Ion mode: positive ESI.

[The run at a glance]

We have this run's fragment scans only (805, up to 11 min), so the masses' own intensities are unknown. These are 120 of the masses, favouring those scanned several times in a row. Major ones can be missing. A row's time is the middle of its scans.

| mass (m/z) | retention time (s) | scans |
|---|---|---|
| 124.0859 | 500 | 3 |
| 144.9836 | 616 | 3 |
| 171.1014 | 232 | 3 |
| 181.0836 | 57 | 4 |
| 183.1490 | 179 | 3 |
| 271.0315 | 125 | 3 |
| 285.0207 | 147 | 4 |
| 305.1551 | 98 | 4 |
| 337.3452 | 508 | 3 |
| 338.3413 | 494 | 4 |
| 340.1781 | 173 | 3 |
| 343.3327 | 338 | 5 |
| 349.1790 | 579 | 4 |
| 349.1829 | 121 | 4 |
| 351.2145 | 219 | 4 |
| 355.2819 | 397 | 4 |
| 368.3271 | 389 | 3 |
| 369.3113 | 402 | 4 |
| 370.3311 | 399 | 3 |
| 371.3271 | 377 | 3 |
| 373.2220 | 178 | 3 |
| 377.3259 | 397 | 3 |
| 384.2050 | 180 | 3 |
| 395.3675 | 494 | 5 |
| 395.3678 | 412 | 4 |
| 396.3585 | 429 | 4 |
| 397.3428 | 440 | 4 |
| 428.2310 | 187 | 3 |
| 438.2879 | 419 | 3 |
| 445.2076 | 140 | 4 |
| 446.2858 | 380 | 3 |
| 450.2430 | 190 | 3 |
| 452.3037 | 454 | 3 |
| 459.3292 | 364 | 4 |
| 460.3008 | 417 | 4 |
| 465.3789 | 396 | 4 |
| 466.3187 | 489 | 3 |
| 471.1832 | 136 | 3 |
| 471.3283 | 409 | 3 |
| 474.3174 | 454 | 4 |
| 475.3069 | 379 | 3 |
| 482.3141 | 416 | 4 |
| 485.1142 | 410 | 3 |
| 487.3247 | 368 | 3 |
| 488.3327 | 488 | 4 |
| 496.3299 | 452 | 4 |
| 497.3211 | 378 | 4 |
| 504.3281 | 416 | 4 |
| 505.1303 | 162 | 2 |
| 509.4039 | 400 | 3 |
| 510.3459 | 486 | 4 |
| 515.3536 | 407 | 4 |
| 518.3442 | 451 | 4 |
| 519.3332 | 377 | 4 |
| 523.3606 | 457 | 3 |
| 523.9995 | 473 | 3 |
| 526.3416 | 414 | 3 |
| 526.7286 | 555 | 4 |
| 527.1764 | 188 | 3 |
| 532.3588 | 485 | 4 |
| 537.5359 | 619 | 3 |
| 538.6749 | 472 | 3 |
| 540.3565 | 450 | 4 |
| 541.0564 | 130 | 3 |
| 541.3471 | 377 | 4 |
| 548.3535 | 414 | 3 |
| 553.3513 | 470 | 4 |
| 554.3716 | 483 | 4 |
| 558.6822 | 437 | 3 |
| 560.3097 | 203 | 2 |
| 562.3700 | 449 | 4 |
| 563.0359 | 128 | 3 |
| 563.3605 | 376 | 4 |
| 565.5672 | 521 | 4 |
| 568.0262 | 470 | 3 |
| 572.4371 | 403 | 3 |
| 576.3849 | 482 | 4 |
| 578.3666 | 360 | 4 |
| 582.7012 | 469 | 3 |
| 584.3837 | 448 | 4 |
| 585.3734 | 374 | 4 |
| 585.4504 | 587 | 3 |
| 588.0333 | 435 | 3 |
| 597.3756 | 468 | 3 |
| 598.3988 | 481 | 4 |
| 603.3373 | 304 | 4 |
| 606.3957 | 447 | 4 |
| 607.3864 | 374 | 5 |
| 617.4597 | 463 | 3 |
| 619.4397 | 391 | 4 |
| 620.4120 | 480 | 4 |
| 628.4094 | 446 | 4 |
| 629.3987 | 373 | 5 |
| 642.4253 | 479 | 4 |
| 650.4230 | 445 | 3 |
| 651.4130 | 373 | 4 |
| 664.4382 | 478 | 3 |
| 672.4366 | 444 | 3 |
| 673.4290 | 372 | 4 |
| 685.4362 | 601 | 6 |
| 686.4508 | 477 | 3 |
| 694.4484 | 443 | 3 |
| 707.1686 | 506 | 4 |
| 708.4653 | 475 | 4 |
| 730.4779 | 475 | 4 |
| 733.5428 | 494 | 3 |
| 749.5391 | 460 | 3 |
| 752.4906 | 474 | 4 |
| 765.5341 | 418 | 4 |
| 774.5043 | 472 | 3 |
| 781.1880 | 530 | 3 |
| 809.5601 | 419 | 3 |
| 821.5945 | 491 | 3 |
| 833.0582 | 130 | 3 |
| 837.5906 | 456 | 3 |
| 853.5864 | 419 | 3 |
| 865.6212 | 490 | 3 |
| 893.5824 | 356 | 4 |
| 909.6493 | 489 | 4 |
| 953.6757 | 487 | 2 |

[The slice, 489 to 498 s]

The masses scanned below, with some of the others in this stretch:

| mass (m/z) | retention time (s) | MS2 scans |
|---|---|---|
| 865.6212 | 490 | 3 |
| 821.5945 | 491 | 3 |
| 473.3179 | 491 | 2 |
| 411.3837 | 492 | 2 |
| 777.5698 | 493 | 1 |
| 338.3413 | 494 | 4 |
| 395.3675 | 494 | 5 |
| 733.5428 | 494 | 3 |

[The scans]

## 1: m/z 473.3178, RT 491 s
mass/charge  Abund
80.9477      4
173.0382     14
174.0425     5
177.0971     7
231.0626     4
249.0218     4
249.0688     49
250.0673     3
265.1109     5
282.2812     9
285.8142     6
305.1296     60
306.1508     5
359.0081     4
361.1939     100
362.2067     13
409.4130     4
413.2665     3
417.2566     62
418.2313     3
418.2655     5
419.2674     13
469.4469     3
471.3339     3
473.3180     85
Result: Ion formula probably C31H41N2O2+. This scan alone may not settle the call.

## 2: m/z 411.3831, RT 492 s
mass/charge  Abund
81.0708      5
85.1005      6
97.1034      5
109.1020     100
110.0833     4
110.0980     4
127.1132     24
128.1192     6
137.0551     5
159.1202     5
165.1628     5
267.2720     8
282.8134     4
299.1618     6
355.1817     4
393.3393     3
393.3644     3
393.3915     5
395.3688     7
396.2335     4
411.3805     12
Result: The ion is C26H51O3+. This scan alone may not settle the call.

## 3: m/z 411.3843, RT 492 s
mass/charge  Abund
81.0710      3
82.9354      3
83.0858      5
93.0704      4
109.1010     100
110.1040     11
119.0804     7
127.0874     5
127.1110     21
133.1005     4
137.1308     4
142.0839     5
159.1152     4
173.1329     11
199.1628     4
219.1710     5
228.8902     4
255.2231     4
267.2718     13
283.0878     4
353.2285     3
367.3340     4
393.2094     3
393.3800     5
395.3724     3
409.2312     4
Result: The ion is C26H51O3+. This scan alone may not settle the call.
Peak formulas, by exact mass:
  173.1329: C13H17+
  127.1110: C8H15O+
  109.1010: C8H13+
  83.0858: C6H11+

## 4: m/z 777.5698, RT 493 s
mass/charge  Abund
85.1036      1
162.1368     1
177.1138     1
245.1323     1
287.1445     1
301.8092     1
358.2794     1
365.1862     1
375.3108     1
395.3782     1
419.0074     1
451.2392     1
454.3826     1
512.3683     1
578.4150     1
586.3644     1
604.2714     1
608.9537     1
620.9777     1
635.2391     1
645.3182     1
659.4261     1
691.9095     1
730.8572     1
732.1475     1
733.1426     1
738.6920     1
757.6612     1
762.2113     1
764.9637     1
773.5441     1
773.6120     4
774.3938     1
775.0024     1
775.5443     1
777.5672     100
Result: The ion is C40H82NaO12+. This ion alone may not settle the call.

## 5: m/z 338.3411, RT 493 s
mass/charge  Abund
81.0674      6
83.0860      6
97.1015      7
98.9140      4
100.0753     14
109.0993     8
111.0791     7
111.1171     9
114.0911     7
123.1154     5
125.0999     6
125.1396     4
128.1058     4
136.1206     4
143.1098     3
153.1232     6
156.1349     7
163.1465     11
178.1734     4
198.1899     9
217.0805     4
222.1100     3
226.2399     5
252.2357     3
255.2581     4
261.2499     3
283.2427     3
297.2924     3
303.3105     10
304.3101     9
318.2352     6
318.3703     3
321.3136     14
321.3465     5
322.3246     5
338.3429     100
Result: Probably FA 22:1 amide, C22H43NO, as [M+H]+.

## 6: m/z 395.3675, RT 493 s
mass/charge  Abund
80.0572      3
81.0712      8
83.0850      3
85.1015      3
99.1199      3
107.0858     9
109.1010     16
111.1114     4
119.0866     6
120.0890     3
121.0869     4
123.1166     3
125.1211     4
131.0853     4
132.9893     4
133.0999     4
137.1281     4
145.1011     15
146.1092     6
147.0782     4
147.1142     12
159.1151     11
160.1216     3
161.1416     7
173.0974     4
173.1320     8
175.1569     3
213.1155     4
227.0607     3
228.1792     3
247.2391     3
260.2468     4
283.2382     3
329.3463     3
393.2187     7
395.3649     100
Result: Ion formula probably C29H47+.

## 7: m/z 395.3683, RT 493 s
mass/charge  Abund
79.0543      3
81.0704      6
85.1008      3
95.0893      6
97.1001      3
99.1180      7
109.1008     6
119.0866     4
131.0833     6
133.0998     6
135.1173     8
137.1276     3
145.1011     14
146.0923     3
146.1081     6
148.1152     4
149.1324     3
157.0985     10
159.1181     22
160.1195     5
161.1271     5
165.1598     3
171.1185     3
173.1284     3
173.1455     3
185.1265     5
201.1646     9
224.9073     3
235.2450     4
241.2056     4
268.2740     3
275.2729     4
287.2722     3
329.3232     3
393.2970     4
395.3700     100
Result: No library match. No confident formula. By mass alone: 173.1284 C8H17N2O2+, 149.1324 C11H17+, 146.0923 C5H12N3O2+, 145.1011 C11H13+, 135.1173 C10H15+, 109.1008 C8H13+, 85.1008 C6H13+, 81.0704 C6H9+, 79.0543 C6H7+.

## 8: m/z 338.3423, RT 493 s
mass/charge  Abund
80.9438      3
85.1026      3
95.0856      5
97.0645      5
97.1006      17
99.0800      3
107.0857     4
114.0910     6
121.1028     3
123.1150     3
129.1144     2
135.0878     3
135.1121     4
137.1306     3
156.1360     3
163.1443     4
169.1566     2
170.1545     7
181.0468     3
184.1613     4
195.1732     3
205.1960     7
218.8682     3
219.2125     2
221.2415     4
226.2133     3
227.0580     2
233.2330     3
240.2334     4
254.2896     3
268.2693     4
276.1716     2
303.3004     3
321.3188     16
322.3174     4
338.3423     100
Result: Probably FA 22:1 amide, C22H43NO, as [M+H]+.

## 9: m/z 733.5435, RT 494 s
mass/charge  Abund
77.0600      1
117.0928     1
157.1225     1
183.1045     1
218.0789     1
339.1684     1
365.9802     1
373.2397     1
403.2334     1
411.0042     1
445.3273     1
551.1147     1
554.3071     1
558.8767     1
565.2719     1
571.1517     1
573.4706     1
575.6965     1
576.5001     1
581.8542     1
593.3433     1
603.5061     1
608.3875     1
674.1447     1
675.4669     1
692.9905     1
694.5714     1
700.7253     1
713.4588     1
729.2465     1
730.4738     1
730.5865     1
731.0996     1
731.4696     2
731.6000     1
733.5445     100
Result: Ion formula probably C38H78NaO11+. This ion alone may not settle the call.

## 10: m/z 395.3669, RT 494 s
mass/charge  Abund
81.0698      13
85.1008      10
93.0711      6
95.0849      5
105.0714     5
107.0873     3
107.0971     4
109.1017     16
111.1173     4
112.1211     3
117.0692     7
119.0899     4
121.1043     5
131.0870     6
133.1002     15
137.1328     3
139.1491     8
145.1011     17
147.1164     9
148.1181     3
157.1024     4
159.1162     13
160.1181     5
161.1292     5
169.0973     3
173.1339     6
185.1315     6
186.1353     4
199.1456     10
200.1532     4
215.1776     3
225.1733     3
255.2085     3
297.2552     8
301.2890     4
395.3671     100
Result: Ion formula probably C29H47+. This scan alone may not settle the call.
Peak formulas, by exact mass:
  395.3671: C29H47+ precursor
  301.2890: C22H37+ loss of C7H10
  185.1315: C14H17+
  159.1162: C12H15+
  147.1164: C11H15+
  145.1011: C11H13+
  137.1328: C10H17+
  133.1002: C10H13+
  117.0692: C9H9+
  111.1173: C8H15+
  109.1017: C8H13+
  95.0849: C7H11+
  85.1008: C6H13+
  81.0698: C6H9+

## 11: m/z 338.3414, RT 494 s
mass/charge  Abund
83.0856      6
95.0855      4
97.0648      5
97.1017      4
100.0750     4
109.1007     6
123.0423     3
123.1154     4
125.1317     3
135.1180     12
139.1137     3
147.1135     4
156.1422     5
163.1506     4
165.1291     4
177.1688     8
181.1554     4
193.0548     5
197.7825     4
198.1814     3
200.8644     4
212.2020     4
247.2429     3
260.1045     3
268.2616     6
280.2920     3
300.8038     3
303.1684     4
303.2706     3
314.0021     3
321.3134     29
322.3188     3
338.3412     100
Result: Tentatively the lipid FA 22:1 amide (C22H43NO, [M+H]+).

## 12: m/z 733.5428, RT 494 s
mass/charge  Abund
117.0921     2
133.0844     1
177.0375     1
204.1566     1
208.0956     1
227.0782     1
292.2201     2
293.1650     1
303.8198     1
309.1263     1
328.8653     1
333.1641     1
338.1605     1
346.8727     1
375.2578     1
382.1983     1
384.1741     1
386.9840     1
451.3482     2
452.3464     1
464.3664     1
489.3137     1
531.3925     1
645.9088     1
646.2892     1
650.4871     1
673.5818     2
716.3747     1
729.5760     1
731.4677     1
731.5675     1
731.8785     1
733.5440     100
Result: The ion is C38H78NaO11+. This ion alone may not settle the call.

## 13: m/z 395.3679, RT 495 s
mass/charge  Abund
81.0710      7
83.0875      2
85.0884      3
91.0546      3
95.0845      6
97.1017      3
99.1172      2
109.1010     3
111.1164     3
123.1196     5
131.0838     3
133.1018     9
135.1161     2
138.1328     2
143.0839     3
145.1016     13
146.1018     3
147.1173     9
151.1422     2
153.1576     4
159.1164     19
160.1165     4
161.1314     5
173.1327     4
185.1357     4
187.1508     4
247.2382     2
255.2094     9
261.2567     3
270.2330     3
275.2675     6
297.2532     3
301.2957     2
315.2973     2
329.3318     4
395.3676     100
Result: The ion is C29H47+. This scan alone may not settle the call.
Peak formulas, by exact mass:
  395.3676: C29H47+ precursor
  270.2330: C20H30+•
  261.2567: C19H33+
  255.2094: C19H27+
  173.1327: C13H17+
  161.1314: C12H17+
  159.1164: C12H15+
  147.1173: C11H15+
  145.1016: C11H13+
  135.1161: C10H15+
  133.1018: C10H13+
  111.1164: C8H15+
  109.1010: C8H13+
  99.1172: C7H15+
  97.1017: C7H13+
  95.0845: C7H11+
  91.0546: C7H7+

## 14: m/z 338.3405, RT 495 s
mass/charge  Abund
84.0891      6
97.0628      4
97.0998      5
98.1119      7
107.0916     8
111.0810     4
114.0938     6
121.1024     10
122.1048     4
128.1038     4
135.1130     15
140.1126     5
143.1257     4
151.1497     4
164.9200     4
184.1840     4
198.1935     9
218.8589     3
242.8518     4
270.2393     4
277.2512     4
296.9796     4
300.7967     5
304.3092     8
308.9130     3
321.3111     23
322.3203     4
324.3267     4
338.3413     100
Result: The ion is C22H44NO+. This scan alone may not settle the call.

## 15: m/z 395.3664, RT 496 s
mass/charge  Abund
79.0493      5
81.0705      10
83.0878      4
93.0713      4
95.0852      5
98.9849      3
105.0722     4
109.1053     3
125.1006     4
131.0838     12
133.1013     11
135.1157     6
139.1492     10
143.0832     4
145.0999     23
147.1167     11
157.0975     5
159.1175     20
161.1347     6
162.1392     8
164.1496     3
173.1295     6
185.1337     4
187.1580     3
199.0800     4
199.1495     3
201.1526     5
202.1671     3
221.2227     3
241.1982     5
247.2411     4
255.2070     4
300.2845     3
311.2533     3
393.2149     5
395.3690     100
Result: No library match. No confident formula. By mass alone: 147.1167 C11H15+, 133.1013 C10H13+, 95.0852 C7H11+.

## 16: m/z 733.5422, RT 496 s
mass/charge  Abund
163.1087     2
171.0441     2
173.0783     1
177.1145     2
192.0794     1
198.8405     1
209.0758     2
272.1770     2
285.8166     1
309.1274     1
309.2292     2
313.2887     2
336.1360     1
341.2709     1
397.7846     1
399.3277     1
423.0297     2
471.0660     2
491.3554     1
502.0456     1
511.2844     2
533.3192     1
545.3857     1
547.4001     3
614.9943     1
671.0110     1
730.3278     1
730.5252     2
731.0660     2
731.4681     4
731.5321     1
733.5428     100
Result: Ion formula probably C38H78NaO11+. This ion alone may not settle the call.

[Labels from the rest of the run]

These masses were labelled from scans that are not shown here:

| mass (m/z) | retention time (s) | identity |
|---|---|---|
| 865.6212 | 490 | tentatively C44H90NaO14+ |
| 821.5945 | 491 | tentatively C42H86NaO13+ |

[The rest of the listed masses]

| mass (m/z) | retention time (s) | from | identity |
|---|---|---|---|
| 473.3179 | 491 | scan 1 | tentatively C31H41N2O2+ |
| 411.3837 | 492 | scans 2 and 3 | probably C26H51O3+ |
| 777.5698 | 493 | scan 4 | probably C40H82NaO12+ |
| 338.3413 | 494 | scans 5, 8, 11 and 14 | likely FA 22:1 amide, C22H43NO [M+H]+, usually a lab contaminant |
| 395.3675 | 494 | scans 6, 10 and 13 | tentatively C29H47+ |
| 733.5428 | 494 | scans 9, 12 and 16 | tentatively C38H78NaO11+ |